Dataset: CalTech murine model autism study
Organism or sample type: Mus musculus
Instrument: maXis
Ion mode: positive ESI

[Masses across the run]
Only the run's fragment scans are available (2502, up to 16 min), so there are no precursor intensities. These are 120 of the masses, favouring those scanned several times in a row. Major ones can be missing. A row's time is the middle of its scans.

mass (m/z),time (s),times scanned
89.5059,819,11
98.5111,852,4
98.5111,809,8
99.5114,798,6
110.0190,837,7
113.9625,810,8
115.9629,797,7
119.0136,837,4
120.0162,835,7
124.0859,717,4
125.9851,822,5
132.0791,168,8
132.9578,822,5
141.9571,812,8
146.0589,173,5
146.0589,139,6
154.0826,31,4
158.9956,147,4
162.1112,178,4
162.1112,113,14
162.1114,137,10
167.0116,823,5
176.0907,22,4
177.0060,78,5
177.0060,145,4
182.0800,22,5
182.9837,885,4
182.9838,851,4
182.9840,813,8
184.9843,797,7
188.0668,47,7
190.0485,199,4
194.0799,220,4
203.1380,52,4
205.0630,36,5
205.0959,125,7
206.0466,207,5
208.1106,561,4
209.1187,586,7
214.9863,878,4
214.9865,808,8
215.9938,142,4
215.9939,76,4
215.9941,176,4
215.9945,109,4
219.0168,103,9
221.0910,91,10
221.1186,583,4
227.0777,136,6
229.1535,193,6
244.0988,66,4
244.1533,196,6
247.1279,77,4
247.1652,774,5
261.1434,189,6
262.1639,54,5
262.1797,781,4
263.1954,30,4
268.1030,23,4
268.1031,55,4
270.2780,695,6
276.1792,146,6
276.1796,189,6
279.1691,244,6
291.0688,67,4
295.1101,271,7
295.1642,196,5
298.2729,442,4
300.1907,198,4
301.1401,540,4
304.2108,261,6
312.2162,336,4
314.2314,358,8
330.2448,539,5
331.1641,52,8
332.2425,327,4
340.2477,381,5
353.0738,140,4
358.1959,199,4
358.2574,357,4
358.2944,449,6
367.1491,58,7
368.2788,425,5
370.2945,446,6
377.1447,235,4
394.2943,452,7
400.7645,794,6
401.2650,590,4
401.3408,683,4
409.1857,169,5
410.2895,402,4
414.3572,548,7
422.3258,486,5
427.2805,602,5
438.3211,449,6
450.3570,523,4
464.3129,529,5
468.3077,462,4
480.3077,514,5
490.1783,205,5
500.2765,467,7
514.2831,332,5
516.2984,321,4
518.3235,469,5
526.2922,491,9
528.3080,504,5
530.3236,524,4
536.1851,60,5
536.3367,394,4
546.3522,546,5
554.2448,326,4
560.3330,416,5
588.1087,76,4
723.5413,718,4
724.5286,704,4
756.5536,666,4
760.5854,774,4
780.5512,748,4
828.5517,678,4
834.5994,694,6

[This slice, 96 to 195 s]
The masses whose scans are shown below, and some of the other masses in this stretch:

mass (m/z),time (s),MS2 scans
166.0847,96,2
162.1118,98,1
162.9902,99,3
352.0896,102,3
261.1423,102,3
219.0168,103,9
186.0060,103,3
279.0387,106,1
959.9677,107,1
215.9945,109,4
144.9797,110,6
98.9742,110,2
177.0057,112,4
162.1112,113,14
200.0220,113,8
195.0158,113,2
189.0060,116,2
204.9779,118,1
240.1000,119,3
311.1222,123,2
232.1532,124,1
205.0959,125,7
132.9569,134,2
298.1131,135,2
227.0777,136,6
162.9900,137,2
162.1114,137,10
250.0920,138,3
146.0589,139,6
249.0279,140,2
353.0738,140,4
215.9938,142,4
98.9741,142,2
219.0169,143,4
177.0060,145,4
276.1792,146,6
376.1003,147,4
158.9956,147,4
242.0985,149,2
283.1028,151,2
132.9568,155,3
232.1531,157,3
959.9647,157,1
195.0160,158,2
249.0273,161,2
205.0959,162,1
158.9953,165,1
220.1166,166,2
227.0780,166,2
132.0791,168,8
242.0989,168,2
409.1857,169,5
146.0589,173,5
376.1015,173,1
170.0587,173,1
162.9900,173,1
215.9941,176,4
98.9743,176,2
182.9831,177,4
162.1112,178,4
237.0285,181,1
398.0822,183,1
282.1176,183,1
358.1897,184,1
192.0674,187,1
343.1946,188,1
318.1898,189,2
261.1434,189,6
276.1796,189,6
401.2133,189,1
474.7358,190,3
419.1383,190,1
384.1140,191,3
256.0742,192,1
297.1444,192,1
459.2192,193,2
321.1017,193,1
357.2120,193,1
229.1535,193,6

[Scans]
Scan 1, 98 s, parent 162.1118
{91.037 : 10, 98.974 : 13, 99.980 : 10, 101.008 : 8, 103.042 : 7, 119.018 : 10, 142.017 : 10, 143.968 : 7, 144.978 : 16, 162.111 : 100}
Likely inorganic or metal-containing ion. This scan alone may not settle the call.

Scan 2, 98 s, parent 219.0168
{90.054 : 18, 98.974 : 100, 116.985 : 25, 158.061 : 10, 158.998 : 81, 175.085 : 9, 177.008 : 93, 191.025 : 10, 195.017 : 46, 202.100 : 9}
Likely metal adduct ion.

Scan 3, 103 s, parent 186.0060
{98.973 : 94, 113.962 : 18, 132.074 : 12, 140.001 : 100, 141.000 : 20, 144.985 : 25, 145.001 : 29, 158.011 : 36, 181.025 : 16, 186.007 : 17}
Likely calcium adduct ion: CaC6H7N2ONa+. This scan alone may not settle the call.

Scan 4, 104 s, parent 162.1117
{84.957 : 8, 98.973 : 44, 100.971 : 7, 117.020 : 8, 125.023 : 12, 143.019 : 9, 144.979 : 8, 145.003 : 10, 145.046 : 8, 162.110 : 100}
Likely inorganic or metal-containing ion. This scan alone may not settle the call.

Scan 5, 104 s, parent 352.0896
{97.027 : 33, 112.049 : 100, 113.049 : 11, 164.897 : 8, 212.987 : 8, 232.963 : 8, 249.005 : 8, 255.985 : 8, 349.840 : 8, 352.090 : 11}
Best ion formula, uncertain: C11H19N3O8P+.
Chance of each structure for C11H18N3O8P [M+H]+:
- 0.21 CCOP(=O)(O)OCC1OC(n2ccc(N)nc2=O)C(O)C1O
- 0.08 COP(=O)(OC)OCC1OC(n2ccc(N)nc2=O)C(O)C1O
- 0.06 CCOC1C(O)C(COP(=O)(O)O)OC1n1ccc(N)nc1=O
- 0.65 not listed

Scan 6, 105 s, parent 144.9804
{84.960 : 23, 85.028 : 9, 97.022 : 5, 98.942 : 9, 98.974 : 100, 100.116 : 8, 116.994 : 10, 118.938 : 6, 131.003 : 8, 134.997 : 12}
Likely inorganic or metal-containing ion. This scan alone may not settle the call.

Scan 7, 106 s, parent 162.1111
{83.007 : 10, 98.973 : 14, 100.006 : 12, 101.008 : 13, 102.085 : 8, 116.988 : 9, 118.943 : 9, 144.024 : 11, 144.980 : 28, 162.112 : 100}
Likely inorganic or metal-containing ion. This scan alone may not settle the call.

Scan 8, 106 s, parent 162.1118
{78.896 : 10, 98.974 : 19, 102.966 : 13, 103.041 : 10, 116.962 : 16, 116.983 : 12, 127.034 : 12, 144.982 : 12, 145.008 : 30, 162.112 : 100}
Likely inorganic or metal-containing ion. This scan alone may not settle the call.

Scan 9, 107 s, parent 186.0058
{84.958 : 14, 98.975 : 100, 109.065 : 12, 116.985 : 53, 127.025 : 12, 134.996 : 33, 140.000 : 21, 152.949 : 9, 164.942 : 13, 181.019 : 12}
Likely inorganic or metal-containing ion.

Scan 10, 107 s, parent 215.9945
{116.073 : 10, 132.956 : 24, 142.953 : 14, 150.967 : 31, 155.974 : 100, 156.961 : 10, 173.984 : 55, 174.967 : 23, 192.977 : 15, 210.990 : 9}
Likely inorganic or metal-containing ion. This scan alone may not settle the call.

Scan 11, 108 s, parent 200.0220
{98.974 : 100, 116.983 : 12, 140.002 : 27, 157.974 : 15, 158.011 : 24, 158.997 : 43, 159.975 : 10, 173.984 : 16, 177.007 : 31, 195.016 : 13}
Likely calcium adduct ion: CaC6H10NO4+.

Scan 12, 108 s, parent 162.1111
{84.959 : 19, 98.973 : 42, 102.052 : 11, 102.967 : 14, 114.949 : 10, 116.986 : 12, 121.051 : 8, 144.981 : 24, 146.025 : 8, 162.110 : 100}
Likely inorganic or metal-containing ion.

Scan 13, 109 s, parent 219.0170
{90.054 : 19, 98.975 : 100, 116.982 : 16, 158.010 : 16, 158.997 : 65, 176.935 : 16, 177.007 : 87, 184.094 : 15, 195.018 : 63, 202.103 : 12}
Likely metal adduct ion.

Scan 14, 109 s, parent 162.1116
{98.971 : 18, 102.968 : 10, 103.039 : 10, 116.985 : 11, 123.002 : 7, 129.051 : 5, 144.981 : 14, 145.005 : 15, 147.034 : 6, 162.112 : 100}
Likely inorganic or metal-containing ion. This scan alone may not settle the call.

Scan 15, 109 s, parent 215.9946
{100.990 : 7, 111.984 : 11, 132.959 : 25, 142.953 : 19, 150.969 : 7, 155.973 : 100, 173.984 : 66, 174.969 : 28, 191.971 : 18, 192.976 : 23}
Likely inorganic or metal-containing ion.

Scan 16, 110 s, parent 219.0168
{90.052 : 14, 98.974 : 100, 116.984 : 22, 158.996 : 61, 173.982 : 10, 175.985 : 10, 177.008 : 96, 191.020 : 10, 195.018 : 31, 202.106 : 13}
Likely metal adduct ion.

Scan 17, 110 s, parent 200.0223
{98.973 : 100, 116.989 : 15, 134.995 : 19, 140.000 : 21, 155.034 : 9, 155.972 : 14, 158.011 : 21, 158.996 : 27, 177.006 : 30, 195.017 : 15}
Likely calcium adduct ion: CaC6H10NO4+.

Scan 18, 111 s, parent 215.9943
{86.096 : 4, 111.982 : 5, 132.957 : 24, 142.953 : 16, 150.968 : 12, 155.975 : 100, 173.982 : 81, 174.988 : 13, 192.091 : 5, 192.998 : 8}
Likely inorganic or metal-containing ion.

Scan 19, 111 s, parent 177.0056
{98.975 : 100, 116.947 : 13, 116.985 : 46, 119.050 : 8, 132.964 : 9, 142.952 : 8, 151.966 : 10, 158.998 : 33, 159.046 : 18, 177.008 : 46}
Likely inorganic or metal-containing ion.

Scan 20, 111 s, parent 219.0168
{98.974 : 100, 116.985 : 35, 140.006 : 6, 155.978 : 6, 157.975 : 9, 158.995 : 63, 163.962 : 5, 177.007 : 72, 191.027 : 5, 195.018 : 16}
Likely metal adduct ion.

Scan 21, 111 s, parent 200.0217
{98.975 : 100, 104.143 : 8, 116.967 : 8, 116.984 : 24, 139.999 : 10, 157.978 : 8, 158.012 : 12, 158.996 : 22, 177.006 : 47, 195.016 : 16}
Likely calcium adduct ion: CaC6H10NO4+.

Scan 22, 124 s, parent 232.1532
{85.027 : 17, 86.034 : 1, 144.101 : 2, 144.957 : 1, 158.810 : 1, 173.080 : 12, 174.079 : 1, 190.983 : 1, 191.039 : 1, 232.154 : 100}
[M+H]+ of CAR 4:0, C11H21NO4; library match, given at the level the spectrum supports. The spectrum gives chain length, not branching or attachment site. Belongs to acylcarnitine.

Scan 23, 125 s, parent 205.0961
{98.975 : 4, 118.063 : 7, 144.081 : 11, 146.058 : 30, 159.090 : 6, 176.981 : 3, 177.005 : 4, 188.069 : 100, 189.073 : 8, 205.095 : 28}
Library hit: Tryptophan; C11H12N2O2; [M+H]+; NC(Cc1c[nH]c2ccccc12)C(=O)O. The spectrum does not separate it from O=C(O)CNCc1c[nH]c2ccccc12. (Organoheterocyclic compounds / Indoles and derivatives)

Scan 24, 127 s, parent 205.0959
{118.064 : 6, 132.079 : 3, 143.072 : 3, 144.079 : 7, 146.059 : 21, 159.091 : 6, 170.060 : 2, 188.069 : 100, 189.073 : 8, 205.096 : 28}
[M+H]+ of Tryptophan (C11H12N2O2); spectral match. NC(Cc1c[nH]c2ccccc12)C(=O)O Alternative with the same formula: O=C(O)CNCc1c[nH]c2ccccc12. Belongs to Indoles and derivatives.

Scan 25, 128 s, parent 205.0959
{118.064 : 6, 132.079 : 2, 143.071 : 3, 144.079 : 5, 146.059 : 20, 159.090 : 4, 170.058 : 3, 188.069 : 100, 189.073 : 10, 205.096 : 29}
The precursor loses H3N (ammonia) to 188.069. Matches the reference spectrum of Tryptophan. Formula C11H12N2O2, ion [M+H]+, structure NC(Cc1c[nH]c2ccccc12)C(=O)O. The isomer O=C(O)CNCc1c[nH]c2ccccc12 fits about as well. Compound class: Organoheterocyclic compounds > Indoles and derivatives.

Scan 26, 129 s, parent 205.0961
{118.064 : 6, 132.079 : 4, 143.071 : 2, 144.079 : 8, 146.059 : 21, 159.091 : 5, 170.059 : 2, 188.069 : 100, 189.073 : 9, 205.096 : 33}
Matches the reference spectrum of Tryptophan. Formula C11H12N2O2, ion [M+H]+, structure NC(Cc1c[nH]c2ccccc12)C(=O)O. Alternative with the same formula: O=C(O)CNCc1c[nH]c2ccccc12. (Organoheterocyclic compounds > Indoles and derivatives)

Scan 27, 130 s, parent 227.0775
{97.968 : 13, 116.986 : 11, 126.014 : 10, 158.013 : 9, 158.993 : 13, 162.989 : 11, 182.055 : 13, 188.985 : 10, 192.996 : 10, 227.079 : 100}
Composition C11H12N2NaO2+; not identified further. This ion alone may not settle the call.

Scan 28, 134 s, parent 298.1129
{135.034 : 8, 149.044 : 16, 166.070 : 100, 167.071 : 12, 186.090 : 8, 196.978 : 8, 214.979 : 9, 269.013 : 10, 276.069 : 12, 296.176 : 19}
Composition C11H16N5O5+; not identified further. Class: Purine nucleosides.

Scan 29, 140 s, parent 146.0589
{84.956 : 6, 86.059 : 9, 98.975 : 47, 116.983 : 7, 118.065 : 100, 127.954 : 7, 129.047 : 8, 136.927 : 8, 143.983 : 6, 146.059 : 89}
Composition C9H8NO+; not identified further.

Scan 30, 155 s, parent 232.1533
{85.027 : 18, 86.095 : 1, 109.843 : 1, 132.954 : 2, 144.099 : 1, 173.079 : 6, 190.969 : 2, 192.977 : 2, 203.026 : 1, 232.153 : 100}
Assigned ions: 173.079 C8H13O4+, 86.095 C5H12N+, 85.027 C4H5O2+. Composition C11H22NO4+; not identified further.

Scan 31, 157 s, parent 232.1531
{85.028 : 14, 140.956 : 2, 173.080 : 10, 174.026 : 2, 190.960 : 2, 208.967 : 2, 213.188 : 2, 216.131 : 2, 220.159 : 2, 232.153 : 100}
Composition C11H22NO4+; not identified further.

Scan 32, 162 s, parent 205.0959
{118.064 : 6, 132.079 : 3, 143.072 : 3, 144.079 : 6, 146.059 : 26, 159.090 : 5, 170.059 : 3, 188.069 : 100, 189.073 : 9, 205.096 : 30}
C11H12N2O2, seen as [M+H]+. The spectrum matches Tryptophan, NC(Cc1c[nH]c2ccccc12)C(=O)O (MSI level 2). The isomer O=C(O)CNCc1c[nH]c2ccccc12 fits about as well. (Organoheterocyclic compounds / Indoles and derivatives)

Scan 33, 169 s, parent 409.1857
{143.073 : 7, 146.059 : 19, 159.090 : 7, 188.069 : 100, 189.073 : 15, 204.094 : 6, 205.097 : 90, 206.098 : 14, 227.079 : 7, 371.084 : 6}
Peaks explained: 205.097 C11H13N2O2+, 188.069 C11H10NO2+, 159.090 C10H11N2+, 146.059 C9H8NO+. Composition C22H25N4O4+; not identified further. Class: Indoles and derivatives.

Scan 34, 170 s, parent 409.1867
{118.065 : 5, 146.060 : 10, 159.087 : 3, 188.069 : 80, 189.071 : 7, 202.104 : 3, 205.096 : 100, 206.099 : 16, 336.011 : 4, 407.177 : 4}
Composition C22H25N4O4+; not identified further. Class: Indoles and derivatives.

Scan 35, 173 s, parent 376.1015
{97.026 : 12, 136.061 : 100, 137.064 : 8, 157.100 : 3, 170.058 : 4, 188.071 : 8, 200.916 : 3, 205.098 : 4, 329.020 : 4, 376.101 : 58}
Ion C12H19N5O7P+, likely [M+H]+ of C12H18N5O7P; structure open. Class: Purine nucleotides.
Chance of each structure for C12H18N5O7P [M+H]+:
- 0.26 CCOP(=O)(O)OCC1OC(n2cnc3c(N)ncnc32)C(O)C1O
- 0.74 not listed

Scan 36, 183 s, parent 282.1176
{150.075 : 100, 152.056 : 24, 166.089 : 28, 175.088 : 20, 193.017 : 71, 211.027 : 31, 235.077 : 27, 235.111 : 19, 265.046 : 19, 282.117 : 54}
Best ion formula, uncertain: C11H16N5O4+. This scan alone may not settle the call.

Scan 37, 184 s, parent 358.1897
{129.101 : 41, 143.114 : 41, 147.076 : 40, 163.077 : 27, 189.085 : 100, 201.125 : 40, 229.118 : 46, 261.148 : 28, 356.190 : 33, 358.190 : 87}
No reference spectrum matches. Formula: undetermined.

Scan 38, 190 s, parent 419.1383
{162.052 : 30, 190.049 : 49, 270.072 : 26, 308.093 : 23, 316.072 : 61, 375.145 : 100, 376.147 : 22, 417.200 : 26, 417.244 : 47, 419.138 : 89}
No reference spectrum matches. Formula: undetermined. Losses from the precursor: CO2 to 375.145.

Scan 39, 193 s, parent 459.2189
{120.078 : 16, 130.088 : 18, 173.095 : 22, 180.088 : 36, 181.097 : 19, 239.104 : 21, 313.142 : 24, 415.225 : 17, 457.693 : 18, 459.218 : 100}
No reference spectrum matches. Formula: undetermined. Losses from the precursor: CO2 to 415.225.

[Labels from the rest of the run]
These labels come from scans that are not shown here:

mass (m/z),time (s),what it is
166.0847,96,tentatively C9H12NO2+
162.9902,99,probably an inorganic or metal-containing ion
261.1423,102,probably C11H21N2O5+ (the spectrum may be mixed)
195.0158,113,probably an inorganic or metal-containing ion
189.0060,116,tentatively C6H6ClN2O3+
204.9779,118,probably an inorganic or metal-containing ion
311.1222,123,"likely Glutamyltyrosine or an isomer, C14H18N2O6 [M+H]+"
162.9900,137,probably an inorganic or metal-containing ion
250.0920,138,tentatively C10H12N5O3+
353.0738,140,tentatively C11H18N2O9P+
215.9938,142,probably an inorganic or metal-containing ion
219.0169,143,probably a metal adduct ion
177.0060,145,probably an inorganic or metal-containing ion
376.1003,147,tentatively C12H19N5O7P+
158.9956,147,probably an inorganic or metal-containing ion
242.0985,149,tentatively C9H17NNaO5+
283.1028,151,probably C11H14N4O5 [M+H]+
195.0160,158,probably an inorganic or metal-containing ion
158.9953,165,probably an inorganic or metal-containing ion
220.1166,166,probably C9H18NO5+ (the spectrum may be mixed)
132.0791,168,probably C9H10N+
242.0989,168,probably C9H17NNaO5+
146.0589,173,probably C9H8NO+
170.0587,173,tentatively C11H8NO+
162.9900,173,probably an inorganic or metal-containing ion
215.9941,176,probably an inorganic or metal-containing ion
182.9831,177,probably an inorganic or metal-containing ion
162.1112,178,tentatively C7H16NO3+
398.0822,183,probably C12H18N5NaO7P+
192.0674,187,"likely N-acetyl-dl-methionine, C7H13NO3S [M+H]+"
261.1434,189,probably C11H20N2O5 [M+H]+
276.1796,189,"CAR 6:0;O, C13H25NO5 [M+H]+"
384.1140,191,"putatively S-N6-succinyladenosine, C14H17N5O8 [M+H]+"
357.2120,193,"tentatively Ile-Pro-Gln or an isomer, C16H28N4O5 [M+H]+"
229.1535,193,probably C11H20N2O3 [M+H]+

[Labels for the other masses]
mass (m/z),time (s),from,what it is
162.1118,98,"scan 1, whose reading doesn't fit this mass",no label
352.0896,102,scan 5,tentatively C11H19N3O8P+
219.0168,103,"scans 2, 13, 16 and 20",probably a metal adduct ion
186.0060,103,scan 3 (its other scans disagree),probably a calcium adduct ion
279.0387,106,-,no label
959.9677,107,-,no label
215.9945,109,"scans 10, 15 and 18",probably an inorganic or metal-containing ion
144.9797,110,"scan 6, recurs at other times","probably an inorganic or metal-containing ion (perhaps background, or a peak's tail)"
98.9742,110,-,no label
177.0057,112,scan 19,probably an inorganic or metal-containing ion
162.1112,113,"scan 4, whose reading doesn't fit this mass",no label
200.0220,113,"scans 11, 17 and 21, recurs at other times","probably a calcium adduct ion (perhaps background, or a peak's tail)"
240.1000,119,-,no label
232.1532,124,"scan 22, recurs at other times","putatively CAR 4:0, C11H21NO4 [M+H]+ (perhaps background, or a peak's tail)"
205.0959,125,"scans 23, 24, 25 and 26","putatively Tryptophan or an isomer, C11H12N2O2 [M+H]+"
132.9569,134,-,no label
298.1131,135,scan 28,C11H16N5O5+
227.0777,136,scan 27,probably C11H12N2NaO2+
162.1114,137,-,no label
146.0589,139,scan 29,C9H8NO+
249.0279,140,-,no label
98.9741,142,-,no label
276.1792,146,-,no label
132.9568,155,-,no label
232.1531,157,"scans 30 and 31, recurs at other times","C11H22NO4+ (perhaps background, or a peak's tail)"
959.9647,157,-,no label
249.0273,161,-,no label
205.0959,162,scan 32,"putatively Tryptophan or an isomer, C11H12N2O2 [M+H]+"
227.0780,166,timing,probably [M+Na]+ of the molecule that gives 205.0959 (putatively Tryptophan or an isomer)
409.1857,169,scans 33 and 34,C22H25N4O4+
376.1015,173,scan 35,probably C12H18N5O7P [M+H]+
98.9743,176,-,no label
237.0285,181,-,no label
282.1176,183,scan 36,tentatively C11H16N5O4+
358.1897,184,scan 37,no label
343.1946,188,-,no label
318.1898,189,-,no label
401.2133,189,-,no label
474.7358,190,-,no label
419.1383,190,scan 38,no label
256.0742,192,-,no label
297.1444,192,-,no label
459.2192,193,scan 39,no label
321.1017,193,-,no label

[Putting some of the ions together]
- At 162 s, 2 masses probably come from one molecule, putatively Tryptophan or an isomer (C11H12N2O2): 205.0959 [M+H]+ and 227.0780 [M+Na]+.